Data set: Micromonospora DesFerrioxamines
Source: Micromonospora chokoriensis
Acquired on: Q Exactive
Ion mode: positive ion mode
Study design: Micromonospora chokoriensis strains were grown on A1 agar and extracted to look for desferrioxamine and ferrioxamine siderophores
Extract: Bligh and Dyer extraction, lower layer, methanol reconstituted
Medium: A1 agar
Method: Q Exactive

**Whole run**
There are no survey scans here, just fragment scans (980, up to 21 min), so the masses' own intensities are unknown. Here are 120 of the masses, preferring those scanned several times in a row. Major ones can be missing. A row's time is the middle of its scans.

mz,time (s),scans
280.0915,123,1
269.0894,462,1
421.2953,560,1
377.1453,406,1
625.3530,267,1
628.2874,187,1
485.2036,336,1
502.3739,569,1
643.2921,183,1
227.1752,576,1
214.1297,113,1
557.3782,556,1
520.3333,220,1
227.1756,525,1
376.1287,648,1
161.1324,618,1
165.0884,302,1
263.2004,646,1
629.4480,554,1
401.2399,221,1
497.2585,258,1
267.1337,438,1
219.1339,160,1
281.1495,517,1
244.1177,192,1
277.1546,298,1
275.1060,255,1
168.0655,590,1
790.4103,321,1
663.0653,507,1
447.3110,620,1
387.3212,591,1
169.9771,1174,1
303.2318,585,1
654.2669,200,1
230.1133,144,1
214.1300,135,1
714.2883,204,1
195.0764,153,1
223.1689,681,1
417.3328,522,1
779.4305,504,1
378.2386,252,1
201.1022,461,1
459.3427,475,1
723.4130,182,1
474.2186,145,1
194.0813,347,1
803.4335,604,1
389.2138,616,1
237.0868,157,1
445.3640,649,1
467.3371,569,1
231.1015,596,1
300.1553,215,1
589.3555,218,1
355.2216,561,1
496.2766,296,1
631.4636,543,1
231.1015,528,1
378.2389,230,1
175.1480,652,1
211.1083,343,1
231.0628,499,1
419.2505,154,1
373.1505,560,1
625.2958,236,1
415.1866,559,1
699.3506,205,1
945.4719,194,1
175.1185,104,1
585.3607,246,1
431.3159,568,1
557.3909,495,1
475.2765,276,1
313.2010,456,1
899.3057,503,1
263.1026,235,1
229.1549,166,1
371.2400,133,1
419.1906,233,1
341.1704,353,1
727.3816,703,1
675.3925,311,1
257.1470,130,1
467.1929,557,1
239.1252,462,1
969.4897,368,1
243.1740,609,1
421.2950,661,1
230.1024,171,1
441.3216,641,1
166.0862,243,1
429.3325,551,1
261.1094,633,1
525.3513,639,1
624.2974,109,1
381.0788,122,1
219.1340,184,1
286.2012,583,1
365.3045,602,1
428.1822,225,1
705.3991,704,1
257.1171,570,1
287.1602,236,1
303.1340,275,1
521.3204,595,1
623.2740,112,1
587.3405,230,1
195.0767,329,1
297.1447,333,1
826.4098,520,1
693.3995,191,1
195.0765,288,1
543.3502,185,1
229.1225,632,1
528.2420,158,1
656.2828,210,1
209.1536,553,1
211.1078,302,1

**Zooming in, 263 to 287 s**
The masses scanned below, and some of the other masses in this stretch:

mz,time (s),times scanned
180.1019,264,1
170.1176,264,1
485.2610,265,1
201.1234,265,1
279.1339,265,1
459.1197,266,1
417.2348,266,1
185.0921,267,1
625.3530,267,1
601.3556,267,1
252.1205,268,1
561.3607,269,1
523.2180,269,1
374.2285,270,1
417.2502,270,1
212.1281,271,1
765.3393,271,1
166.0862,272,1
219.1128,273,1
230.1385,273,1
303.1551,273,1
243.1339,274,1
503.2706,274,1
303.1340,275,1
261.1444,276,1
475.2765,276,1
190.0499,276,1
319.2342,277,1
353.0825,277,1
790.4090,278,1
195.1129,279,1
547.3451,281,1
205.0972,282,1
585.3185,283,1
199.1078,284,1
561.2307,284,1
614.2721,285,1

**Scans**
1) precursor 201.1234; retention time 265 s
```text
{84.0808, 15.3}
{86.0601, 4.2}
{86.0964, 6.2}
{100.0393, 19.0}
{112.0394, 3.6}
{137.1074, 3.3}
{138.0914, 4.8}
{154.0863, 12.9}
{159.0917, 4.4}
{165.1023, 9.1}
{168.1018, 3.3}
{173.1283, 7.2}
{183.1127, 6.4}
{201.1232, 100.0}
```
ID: The ion is C9H17N2O3+.
Annotated peaks:
- 84.0808: C5H10N+
- 86.0601: C4H8NO+
- 86.0964: C5H12N+
- 100.0393: C4H6NO2+
- 112.0394: C5H6NO2+ (loss of C4H11NO)
- 137.1074: C8H13N2+ (loss of CH2O2 + H2O)
- 138.0914: C8H12NO+ (loss of CH5NO2)
- 154.0863: C8H12NO2+ (loss of CH5NO)
- 165.1023: C9H13N2O+ (loss of 2 H2O)
- 173.1283: C8H17N2O2+ (loss of CO)
- 183.1127: C9H15N2O2+ (loss of H2O)
- 201.1232: C9H17N2O3+ precursor

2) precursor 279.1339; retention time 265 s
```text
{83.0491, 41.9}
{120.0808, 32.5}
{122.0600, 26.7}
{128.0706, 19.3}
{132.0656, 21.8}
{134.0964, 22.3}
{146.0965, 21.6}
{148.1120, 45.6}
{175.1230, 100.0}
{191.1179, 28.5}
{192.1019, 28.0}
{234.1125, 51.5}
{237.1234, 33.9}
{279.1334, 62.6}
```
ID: Ion C14H19N2O4+, likely [M+H]+ of C14H18N2O4; structure open.
Annotated peaks:
- 83.0491: C5H7O+
- 120.0808: C8H10N+
- 122.0600: C7H8NO+
- 128.0706: C6H10NO2+
- 132.0656: C5H10NO3+
- 134.0964: C9H12N+
- 146.0965: C10H12N+
- 148.1120: C10H14N+
- 175.1230: C11H15N2+
- 191.1179: C11H15N2O+ (loss of C3H4O3)
- 192.1019: C11H14NO2+ (loss of C3H5NO2)
- 234.1125: C13H16NO3+ (loss of CH3NO)
- 237.1234: C12H17N2O3+ (loss of C2H2O)
- 279.1334: C14H19N2O4+ precursor

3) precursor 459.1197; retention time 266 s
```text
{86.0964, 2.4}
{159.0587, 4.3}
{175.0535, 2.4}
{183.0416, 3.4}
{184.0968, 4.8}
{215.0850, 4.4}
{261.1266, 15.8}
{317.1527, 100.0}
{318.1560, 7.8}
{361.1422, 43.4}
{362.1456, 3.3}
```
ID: Ion C15H28N2O10PS+, likely [M+H]+ of C15H27N2O10PS; structure open.
Structure candidates for C15H27N2O10PS [M+H]+, most likely first:
- CC(C(=O)O)C(=O)SCCNC(=O)CCNC(=O)C(O)C(C)(C)COP(=O)(O)O: 0.13
- something else: 0.87
Annotated peaks:
- 159.0587: C6H11N2OS+
- 184.0968: C9H14NO3+
- 215.0850: C9H15N2O2S+
- 261.1266: C11H21N2O3S+
- 317.1527: C14H25N2O4S+
- 361.1422: C15H25N2O6S+ (loss of H3PO4)

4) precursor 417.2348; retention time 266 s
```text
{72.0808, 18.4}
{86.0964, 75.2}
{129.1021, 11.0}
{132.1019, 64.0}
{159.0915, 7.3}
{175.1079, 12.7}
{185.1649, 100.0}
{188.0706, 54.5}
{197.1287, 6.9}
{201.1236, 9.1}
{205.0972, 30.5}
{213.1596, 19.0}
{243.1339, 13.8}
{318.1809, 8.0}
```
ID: By mass alone: 159.0915 C10H11N2+, 132.1019 C6H14NO2+, 129.1021 C6H13N2O+, 86.0964 C5H12N+, 72.0808 C4H10N+. Tentative formulas, best first: C18H33N4O7+, score 0.13.

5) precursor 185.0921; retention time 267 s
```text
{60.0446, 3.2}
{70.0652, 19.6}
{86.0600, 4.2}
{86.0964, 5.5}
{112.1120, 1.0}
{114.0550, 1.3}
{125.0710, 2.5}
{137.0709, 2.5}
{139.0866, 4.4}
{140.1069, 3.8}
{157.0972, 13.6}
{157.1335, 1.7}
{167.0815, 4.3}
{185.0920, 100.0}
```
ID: The ion is C8H13N2O3+.
Annotated peaks:
- 60.0446: C2H6NO+
- 70.0652: C4H8N+
- 86.0600: C4H8NO+ (loss of C4H5NO2)
- 86.0964: C5H12N+ (loss of C3HNO3)
- 114.0550: C5H8NO2+ (loss of C3H5NO)
- 125.0710: C6H9N2O+ (loss of C2H4O2)
- 137.0709: C7H9N2O+ (loss of CH4O2)
- 139.0866: C7H11N2O+ (loss of CH2O2)
- 157.0972: C7H13N2O2+ (loss of CO)
- 167.0815: C8H11N2O2+ (loss of H2O)
- 185.0920: C8H13N2O3+ precursor

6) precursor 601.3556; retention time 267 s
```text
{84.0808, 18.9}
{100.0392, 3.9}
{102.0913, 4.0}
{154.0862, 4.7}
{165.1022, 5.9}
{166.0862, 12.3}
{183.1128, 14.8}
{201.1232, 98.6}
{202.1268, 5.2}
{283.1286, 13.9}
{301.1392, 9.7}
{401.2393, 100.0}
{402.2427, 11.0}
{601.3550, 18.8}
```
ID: deferrioxamine E, C27H48N6O9, [M+H]+, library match (level 2). SMILES O=C1CCC(O)=NCCCCCN(O)C(=O)CCC(O)=NCCCCCN(O)C(=O)CCC(O)=NCCCCCN1O.
Annotated peaks:
- 84.0808: C5H10N+
- 100.0392: C4H6NO2+
- 102.0913: C5H12NO+
- 154.0862: C8H12NO2+
- 165.1022: C9H13N2O+
- 166.0862: C9H12NO2+
- 183.1128: C9H15N2O2+
- 201.1232: C9H17N2O3+
- 283.1286: C13H19N2O5+
- 301.1392: C13H21N2O6+
- 401.2393: C18H33N4O6+
- 601.3550: C27H49N6O9+ precursor

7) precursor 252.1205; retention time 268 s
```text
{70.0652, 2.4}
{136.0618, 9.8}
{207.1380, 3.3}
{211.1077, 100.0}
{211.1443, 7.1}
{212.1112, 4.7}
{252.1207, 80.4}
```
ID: The ion is C11H19NNaO4+. Another ion of the same compound would help confirm this. Much of the strong signal is not assigned to this ion.

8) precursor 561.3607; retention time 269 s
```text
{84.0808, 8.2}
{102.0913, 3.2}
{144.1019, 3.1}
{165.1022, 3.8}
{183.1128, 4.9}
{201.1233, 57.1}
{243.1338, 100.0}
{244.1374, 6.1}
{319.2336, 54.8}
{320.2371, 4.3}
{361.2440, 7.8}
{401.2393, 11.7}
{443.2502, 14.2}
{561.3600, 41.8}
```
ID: [M+H]+, C25H48N6O8, CC(=O)N(O)CCCCCNC(=O)CCC(=O)N(O)CCCCCNC(=O)CCC(=O)N(O)CCCCCN, deferoxamine [level 2]. Belongs to Organic acids and derivatives > Carboxylic acids and derivatives.
Annotated peaks:
- 84.0808: C5H10N+
- 102.0913: C5H12NO+
- 144.1019: C7H14NO2+ (piece *CCCCCN(O)C(C)=O)
- 165.1022: C9H13N2O+
- 183.1128: C9H15N2O2+
- 201.1233: C9H17N2O3+
- 243.1338: C11H19N2O4+ (piece *C(=O)CCC(=O)NCCCCCN(O)C(C)=O)
- 319.2336: C14H31N4O4+ (piece *N(O)CCCCCNC(=O)CCC(=O)N(O)CCCCCN)
- 361.2440: C16H33N4O5+
- 401.2393: C18H33N4O6+
- 443.2502: C20H35N4O7+
- 561.3600: C25H49N6O8+ precursor

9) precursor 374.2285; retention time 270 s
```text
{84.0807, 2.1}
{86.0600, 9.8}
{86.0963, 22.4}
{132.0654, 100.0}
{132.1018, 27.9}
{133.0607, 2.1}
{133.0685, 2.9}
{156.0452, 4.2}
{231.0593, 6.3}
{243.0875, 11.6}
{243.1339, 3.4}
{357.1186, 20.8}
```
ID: Tentative composition C17H32N3O6+.
Structure candidates for C17H31N3O6 [M+H]+, most likely first:
- Leu-Glu-Leu, CC(C)CC(N)C(=O)NC(CCC(=O)O)C(=O)NC(CC(C)C)C(=O)O: 0.13
- Glu-Ile-Leu, CCC(C)C(NC(=O)C(N)CCC(=O)O)C(=O)NC(CC(C)C)C(=O)O: 0.07
- Ile-Glu-Ile, CCC(C)C(N)C(=O)NC(CCC(=O)O)C(=O)NC(C(=O)O)C(C)CC: 0.07
- Leu-Glu-Ile, CCC(C)C(NC(=O)C(CCC(=O)O)NC(=O)C(N)CC(C)C)C(=O)O: 0.06
- something else: 0.67
Annotated peaks:
- 86.0600: C4H8NO+
- 86.0963: C5H12N+
- 132.0654: C5H10NO3+
- 132.1018: C6H14NO2+
- 156.0452: C10H6NO+

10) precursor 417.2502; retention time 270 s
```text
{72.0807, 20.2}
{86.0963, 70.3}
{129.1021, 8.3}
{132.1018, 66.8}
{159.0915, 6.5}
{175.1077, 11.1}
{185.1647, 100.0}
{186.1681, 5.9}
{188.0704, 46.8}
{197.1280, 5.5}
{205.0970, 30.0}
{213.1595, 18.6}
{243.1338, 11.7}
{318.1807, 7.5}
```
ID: Tentatively CCC(C)C(N)C(=O)NC(C(=O)NC(Cc1c[nH]c2ccccc12)C(=O)O)C(C)C or a related isomer (C22H32N4O4, [M+H]+). Class: Polypeptides.
Structure candidates for C22H32N4O4 [M+H]+, most likely first:
- CCC(C)C(N)C(=O)NC(C(=O)NC(Cc1c[nH]c2ccccc12)C(=O)O)C(C)C: 0.14
- CCC(C)C(NC(=O)C(N)C(C)C)C(=O)NC(Cc1c[nH]c2ccccc12)C(=O)O: 0.08
- CC(C)CC(N)C(=O)NC(C(=O)NC(Cc1c[nH]c2ccccc12)C(=O)O)C(C)C: 0.08
- something else: 0.70
Annotated peaks:
- 72.0807: C4H10N+
- 86.0963: C5H12N+
- 129.1021: C6H13N2O+
- 132.1018: C6H14NO2+
- 159.0915: C10H11N2+
- 175.1077: C7H15N2O3+
- 185.1647: C10H21N2O+
- 188.0704: C11H10NO2+
- 197.1280: C10H17N2O2+
- 205.0970: C11H13N2O2+
- 213.1595: C11H21N2O2+
- 243.1338: C11H19N2O4+
- 318.1807: C17H24N3O3+ (loss of C5H9NO)

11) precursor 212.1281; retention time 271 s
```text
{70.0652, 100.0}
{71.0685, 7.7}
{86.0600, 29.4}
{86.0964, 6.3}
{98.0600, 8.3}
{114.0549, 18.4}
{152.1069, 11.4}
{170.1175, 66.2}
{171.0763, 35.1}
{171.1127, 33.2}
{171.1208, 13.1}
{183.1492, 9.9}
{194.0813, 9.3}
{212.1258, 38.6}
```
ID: Tentative composition C11H18NO3+.
Annotated peaks:
- 70.0652: C4H8N+
- 86.0600: C4H8NO+
- 86.0964: C5H12N+
- 98.0600: C5H8NO+
- 114.0549: C5H8NO2+ (loss of C6H10O)
- 152.1069: C9H14NO+ (loss of C2H4O2)
- 170.1175: C9H16NO2+ (loss of C2H2O)
- 212.1258: C11H18NO3+ precursor

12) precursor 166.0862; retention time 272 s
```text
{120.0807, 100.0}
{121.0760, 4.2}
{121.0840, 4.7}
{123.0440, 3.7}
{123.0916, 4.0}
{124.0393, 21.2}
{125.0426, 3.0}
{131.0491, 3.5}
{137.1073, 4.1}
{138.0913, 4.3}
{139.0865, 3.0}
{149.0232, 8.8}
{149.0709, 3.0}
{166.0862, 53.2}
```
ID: The ion is C9H12NO2+.
Structure candidates, most likely first:
- Cinnamic acid, O=C(O)C=Cc1ccccc1 as [M+NH4]+: 0.26
- Phenylalanine, NC(Cc1ccccc1)C(=O)O as [M+H]+: 0.14
- something else: 0.60
Annotated peaks:
- 120.0807: C8H10N+ (loss of CH2O2)
- 124.0393: C6H6NO2+ (loss of C3H6)
- 138.0913: C8H12NO+ (loss of CO)
- 166.0862: C9H12NO2+ precursor

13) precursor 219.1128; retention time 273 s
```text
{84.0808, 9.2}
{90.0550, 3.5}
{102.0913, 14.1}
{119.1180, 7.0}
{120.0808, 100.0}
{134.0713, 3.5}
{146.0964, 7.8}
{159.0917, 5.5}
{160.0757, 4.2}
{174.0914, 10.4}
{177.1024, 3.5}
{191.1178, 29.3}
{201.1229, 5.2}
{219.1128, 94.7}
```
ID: Ion C12H15N2O2+, likely [M+H]+ of C12H14N2O2; structure open. Class: Carboxylic acids and derivatives.
Structure candidates for C12H14N2O2 [M+H]+, most likely first:
- Cyclo(L-Phe-Ala), CC1NC(=O)C(Cc2ccccc2)NC1=O: 0.31
- something else: 0.69
Annotated peaks:
- 84.0808: C5H10N+
- 120.0808: C8H10N+ (loss of C4H5NO2)
- 146.0964: C10H12N+ (loss of C2H3NO2)
- 159.0917: C10H11N2+ (loss of C2H4O2)
- 160.0757: C10H10NO+ (loss of C2H5NO)
- 174.0914: C11H12NO+ (loss of CH3NO)
- 191.1178: C11H15N2O+ (loss of CO)
- 219.1128: C12H15N2O2+ precursor

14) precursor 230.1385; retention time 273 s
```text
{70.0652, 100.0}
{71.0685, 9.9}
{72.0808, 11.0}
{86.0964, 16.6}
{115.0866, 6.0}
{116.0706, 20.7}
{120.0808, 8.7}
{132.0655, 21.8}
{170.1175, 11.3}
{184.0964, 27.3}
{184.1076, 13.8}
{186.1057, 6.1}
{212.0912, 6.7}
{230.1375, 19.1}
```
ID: Ion C11H20NO4+, likely [M+H]+ of C11H19NO4; structure open. Class: Carboxylic acids and derivatives.
Annotated peaks:
- 70.0652: C4H8N+
- 72.0808: C4H10N+
- 86.0964: C5H12N+
- 116.0706: C5H10NO2+
- 120.0808: C8H10N+
- 132.0655: C5H10NO3+ (loss of C6H10O)
- 170.1175: C9H16NO2+ (loss of C2H4O2)
- 184.0964: C9H14NO3+ (loss of C2H6O)
- 230.1375: C11H20NO4+ precursor

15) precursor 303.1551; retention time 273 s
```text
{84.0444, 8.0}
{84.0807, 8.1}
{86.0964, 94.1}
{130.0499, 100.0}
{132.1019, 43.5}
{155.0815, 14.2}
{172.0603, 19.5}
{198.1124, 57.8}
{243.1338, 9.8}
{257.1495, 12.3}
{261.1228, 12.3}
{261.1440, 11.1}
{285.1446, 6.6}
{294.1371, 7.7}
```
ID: Ion C13H23N2O6+, likely [M+H]+ of C13H22N2O6; structure open.
Structure candidates for C13H22N2O6 [M+H]+, most likely first:
- CC(=O)NC(CCC(=O)NC(CC(C)C)C(=O)O)C(=O)O (in silico): 0.19
- something else: 0.81
Annotated peaks:
- 84.0444: C4H6NO+
- 84.0807: C5H10N+
- 86.0964: C5H12N+
- 130.0499: C5H8NO3+
- 132.1019: C6H14NO2+
- 155.0815: C7H11N2O2+
- 172.0603: C7H10NO4+
- 198.1124: C10H16NO3+
- 243.1338: C11H19N2O4+ (loss of C2H4O2)
- 257.1495: C12H21N2O4+ (loss of CH2O2)
- 261.1440: C11H21N2O5+ (loss of C2H2O)
- 285.1446: C13H21N2O5+ (loss of H2O)

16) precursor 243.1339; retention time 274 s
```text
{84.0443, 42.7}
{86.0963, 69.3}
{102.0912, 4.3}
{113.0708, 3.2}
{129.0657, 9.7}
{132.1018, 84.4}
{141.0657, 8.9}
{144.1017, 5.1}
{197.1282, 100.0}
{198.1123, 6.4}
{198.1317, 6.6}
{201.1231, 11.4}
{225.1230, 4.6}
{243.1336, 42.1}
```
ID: The ion is C11H19N2O4+. Class: Carboxylic acids and derivatives.
Annotated peaks:
- 84.0443: C4H6NO+
- 86.0963: C5H12N+
- 102.0912: C5H12NO+
- 129.0657: C5H9N2O2+
- 132.1018: C6H14NO2+
- 141.0657: C6H9N2O2+
- 144.1017: C7H14NO2+ (loss of C4H5NO2)
- 197.1282: C10H17N2O2+ (loss of CH2O2)
- 198.1123: C10H16NO3+ (loss of CH3NO)
- 201.1231: C9H17N2O3+ (loss of C2H2O)
- 225.1230: C11H17N2O3+ (loss of H2O)
- 243.1336: C11H19N2O4+ precursor

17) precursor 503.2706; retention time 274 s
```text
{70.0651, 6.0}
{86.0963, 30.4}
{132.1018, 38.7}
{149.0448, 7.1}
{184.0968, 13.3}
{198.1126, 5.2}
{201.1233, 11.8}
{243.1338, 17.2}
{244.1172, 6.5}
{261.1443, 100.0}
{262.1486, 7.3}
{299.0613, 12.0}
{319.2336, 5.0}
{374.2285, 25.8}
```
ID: Ion C22H39N4O9+, likely [M+H]+ of C22H38N4O9; structure open. Class: Carboxylic acids and derivatives.
Structure candidates for C22H38N4O9 [M+H]+, most likely first:
- CC(C)CC(NC(=O)CCC(NC(=O)C(CC(C)C)NC(=O)CCC(N)C(=O)O)C(=O)O)C(=O)O (in silico): 0.12
- something else: 0.88
Annotated peaks:
- 70.0651: C4H8N+
- 86.0963: C5H12N+
- 132.1018: C6H14NO2+
- 184.0968: C9H14NO3+
- 198.1126: C10H16NO3+
- 201.1233: C9H17N2O3+
- 243.1338: C11H19N2O4+
- 244.1172: C11H18NO5+
- 261.1443: C11H21N2O5+
- 319.2336: C14H31N4O4+
- 374.2285: C17H32N3O6+

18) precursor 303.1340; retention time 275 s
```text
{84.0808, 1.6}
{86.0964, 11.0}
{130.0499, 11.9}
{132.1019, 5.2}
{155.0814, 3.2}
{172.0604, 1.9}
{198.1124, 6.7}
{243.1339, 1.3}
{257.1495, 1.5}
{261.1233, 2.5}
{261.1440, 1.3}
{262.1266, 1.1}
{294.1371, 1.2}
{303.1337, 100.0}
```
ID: Tentative composition C16H19N2O4+.
Annotated peaks:
- 84.0808: C5H10N+
- 86.0964: C5H12N+
- 130.0499: C5H8NO3+
- 132.1019: C6H14NO2+
- 155.0814: C7H11N2O2+
- 172.0604: C7H10NO4+
- 198.1124: C10H16NO3+
- 261.1233: C14H17N2O3+ (loss of C2H2O)
- 303.1337: C16H19N2O4+ precursor

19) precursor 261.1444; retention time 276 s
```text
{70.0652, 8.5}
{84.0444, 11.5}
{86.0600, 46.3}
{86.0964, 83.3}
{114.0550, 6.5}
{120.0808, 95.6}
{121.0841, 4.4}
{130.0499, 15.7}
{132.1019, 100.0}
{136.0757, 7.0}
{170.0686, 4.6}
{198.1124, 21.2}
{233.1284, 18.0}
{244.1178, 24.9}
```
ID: The ion is C11H21N2O5+. Class: Carboxylic acids and derivatives.
Annotated peaks:
- 70.0652: C4H8N+
- 84.0444: C4H6NO+
- 86.0600: C4H8NO+
- 86.0964: C5H12N+
- 114.0550: C5H8NO2+
- 120.0808: C8H10N+
- 130.0499: C5H8NO3+
- 132.1019: C6H14NO2+
- 136.0757: C8H10NO+
- 198.1124: C10H16NO3+ (loss of CH5NO2)
- 244.1178: C11H18NO5+ (loss of NH3)

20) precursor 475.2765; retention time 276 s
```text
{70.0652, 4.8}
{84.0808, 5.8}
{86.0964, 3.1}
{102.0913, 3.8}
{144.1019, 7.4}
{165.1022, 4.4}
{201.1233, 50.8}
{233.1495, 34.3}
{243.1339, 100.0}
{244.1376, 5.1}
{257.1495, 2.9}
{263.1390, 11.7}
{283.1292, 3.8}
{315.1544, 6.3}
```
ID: Tentatively COC(=O)CCC(=O)NCCCCCN(O)C(=O)CCC(=O)NCCCCCN(O)C(C)=O or a related isomer (C21H38N4O8, [M+H]+). Class: Fatty Acyls.
Structure candidates for C21H38N4O8 [M+H]+, most likely first:
- COC(=O)CCC(=O)NCCCCCN(O)C(=O)CCC(=O)NCCCCCN(O)C(C)=O: 0.35
- something else: 0.65
Annotated peaks:
- 70.0652: C4H8N+
- 84.0808: C5H10N+
- 144.1019: C7H14NO2+
- 165.1022: C9H13N2O+
- 201.1233: C9H17N2O3+
- 233.1495: C10H21N2O4+
- 243.1339: C11H19N2O4+
- 315.1544: C14H23N2O6+

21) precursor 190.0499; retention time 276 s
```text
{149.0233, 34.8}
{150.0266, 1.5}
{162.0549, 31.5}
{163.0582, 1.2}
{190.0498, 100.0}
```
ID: The ion is C10H8NO3+.
Annotated peaks:
- 149.0233: C8H5O3+ (loss of C2H3N)
- 162.0549: C9H8NO2+ (loss of CO)
- 190.0498: C10H8NO3+ precursor

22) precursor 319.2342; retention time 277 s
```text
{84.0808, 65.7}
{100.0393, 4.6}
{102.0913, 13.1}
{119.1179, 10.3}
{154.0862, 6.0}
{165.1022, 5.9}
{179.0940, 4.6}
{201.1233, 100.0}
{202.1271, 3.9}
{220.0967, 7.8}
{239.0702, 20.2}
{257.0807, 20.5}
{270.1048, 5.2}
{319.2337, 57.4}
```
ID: The ion is C14H31N4O4+. Possibly formed in the source.
Annotated peaks:
- 84.0808: C5H10N+
- 100.0393: C4H6NO2+
- 102.0913: C5H12NO+
- 119.1179: C5H15N2O+
- 154.0862: C8H12NO2+
- 165.1022: C9H13N2O+
- 201.1233: C9H17N2O3+
- 319.2337: C14H31N4O4+ precursor

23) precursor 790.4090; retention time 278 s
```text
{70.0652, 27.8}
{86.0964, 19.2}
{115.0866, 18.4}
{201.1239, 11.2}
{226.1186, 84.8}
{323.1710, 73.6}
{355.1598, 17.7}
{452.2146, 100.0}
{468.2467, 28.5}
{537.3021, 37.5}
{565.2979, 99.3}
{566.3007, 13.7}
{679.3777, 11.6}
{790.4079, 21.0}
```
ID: By mass alone: 115.0866 C5H11N2O+, 86.0964 C5H12N+, 70.0652 C4H8N+.

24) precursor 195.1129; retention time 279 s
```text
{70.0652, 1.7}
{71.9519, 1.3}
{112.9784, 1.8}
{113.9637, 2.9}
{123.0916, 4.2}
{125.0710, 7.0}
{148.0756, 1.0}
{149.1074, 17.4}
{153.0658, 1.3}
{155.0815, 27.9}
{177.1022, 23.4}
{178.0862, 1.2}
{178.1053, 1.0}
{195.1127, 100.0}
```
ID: The ion is C10H15N2O2+.
Annotated peaks:
- 70.0652: C4H8N+
- 123.0916: C7H11N2+ (loss of C3H4O2)
- 125.0710: C6H9N2O+ (loss of C4H6O)
- 149.1074: C9H13N2+ (loss of CH2O2)
- 153.0658: C7H9N2O2+ (loss of C3H6)
- 155.0815: C7H11N2O2+ (loss of C3H4)
- 177.1022: C10H13N2O+ (loss of H2O)
- 178.0862: C10H12NO2+ (loss of NH3)
- 195.1127: C10H15N2O2+ precursor

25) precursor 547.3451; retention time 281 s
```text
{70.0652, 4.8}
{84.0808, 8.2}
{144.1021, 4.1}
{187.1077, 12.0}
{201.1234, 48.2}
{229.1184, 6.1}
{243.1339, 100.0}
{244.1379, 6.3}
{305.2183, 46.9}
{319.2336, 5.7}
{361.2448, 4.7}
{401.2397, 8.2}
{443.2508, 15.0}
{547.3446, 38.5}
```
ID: Tentatively CC(=O)N(O)CCCCCNC(=O)CCC(=O)N(O)CCCCCNC(=O)CCC(=O)N(O)CCCCN or a related isomer (C24H46N6O8, [M+H]+). Class: Fatty Acyls.
Structure candidates for C24H46N6O8 [M+H]+, most likely first:
- CC(=O)N(O)CCCCCNC(=O)CCC(=O)N(O)CCCCCNC(=O)CCC(=O)N(O)CCCCN: 0.32
- something else: 0.68
Annotated peaks:
- 70.0652: C4H8N+
- 84.0808: C5H10N+
- 144.1021: C7H14NO2+
- 187.1077: C8H15N2O3+
- 201.1234: C9H17N2O3+
- 229.1184: C10H17N2O4+
- 243.1339: C11H19N2O4+
- 305.2183: C13H29N4O4+
- 319.2336: C14H31N4O4+
- 361.2448: C16H33N4O5+
- 401.2397: C18H33N4O6+
- 443.2508: C20H35N4O7+
- 547.3446: C24H47N6O8+ precursor

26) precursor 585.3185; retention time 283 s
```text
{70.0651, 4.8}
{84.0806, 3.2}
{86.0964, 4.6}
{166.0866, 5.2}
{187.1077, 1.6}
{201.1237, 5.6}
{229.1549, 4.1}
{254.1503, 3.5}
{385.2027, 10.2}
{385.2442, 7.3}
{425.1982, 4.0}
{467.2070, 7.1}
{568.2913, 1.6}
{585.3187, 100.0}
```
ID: Tentative composition C33H41N6O4+.
Annotated peaks:
- 70.0651: C4H8N+
- 84.0806: C5H10N+
- 86.0964: C5H12N+
- 166.0866: C9H12NO2+
- 187.1077: C8H15N2O3+
- 201.1237: C9H17N2O3+
- 229.1549: C11H21N2O3+
- 254.1503: C12H20N3O3+
- 385.2027: C24H25N4O+
- 467.2070: C28H27N4O3+
- 568.2913: C33H38N5O4+ (loss of NH3)
- 585.3187: C33H41N6O4+ precursor

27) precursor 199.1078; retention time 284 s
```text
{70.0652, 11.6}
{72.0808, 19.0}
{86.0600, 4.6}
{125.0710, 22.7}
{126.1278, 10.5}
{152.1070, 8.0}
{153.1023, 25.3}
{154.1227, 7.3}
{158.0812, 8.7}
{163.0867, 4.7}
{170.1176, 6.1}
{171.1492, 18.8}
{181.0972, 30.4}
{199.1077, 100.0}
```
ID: Ion C9H15N2O3+, likely [M+H]+ of C9H14N2O3; structure open.
Annotated peaks:
- 70.0652: C4H8N+
- 72.0808: C4H10N+
- 86.0600: C4H8NO+
- 125.0710: C6H9N2O+ (loss of C3H6O2)
- 153.1023: C8H13N2O+ (loss of CH2O2)
- 158.0812: C7H12NO3+ (loss of C2H3N)
- 163.0867: C9H11N2O+ (loss of 2 H2O)
- 181.0972: C9H13N2O2+ (loss of H2O)
- 199.1077: C9H15N2O3+ precursor

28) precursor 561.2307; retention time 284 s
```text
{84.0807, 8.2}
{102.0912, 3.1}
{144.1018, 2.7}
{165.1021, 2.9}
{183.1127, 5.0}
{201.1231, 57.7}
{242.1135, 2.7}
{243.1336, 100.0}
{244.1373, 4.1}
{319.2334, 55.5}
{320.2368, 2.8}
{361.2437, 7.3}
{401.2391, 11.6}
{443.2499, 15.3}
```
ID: By mass alone: 84.0807 C5H10N+. Tentative formulas, best first: C23H38N4O10P+, score 0.13.

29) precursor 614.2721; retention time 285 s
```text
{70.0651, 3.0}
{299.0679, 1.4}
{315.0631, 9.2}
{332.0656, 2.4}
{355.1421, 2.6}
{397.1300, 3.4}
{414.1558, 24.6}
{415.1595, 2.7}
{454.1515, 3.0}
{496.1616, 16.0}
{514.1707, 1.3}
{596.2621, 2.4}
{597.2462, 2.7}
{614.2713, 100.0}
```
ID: Mass differences fit NH3 to 597.2462. By mass alone: 70.0651 C4H8N+.

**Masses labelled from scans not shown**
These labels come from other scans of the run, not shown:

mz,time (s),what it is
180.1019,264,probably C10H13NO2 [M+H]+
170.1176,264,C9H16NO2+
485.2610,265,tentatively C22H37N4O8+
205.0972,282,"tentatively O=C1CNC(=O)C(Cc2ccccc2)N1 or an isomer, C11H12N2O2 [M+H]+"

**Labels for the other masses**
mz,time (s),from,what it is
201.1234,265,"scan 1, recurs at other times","C9H17N2O3+ (perhaps background, or a peak's tail)"
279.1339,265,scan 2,probably C14H18N2O4 [M+H]+
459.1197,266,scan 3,probably C15H27N2O10PS [M+H]+
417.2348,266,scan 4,not assigned
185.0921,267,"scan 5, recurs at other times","C8H13N2O3+ (perhaps background, or a peak's tail)"
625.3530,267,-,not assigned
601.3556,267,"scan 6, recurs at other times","putatively deferrioxamine E, C27H48N6O9 [M+H]+ (perhaps background, or a peak's tail)"
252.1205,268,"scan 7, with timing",probably [M+Na]+ of the molecule that gives 230.1385 (C11H19NO4)
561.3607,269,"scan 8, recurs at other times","putatively deferoxamine, C25H48N6O8 [M+H]+ (perhaps background, or a peak's tail)"
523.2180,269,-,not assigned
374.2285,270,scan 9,tentatively C17H32N3O6+
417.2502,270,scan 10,"tentatively CCC(C)C(N)C(=O)NC(C(=O)NC(Cc1c[nH]c2ccccc12)C(=O)O)C(C)C or an isomer, C22H32N4O4 [M+H]+"
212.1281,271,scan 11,tentatively C11H18NO3+
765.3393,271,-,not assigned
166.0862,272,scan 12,C9H12NO2+
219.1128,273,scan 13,probably C12H14N2O2 [M+H]+
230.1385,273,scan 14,probably C11H19NO4 [M+H]+
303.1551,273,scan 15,probably C13H22N2O6 [M+H]+
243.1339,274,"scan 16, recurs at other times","C11H19N2O4+ (perhaps background, or a peak's tail)"
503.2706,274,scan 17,probably C22H38N4O9 [M+H]+
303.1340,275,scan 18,tentatively C16H19N2O4+
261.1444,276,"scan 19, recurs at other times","C11H21N2O5+ (perhaps background, or a peak's tail)"
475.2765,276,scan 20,"tentatively COC(=O)CCC(=O)NCCCCCN(O)C(=O)CCC(=O)NCCCCCN(O)C(C)=O or an isomer, C21H38N4O8 [M+H]+"
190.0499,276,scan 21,C10H8NO3+
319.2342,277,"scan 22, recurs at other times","C14H31N4O4+ (perhaps background, or a peak's tail)"
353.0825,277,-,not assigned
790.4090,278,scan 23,not assigned
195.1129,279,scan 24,C10H15N2O2+
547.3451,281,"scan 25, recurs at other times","tentatively CC(=O)N(O)CCCCCNC(=O)CCC(=O)N(O)CCCCCNC(=O)CCC(=O)N(O)CCCCN or an isomer, C24H46N6O8 [M+H]+ (perhaps background, or a peak's tail)"
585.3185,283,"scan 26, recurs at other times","tentatively C33H41N6O4+ (perhaps background, or a peak's tail)"
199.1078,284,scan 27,probably C9H14N2O3 [M+H]+
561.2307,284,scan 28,not assigned
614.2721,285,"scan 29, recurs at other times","not assigned (perhaps background, or a peak's tail)"

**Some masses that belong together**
- At 273 s, 2 masses probably come from one molecule, C11H19NO4: 230.1385 [M+H]+ and 252.1205 [M+Na]+.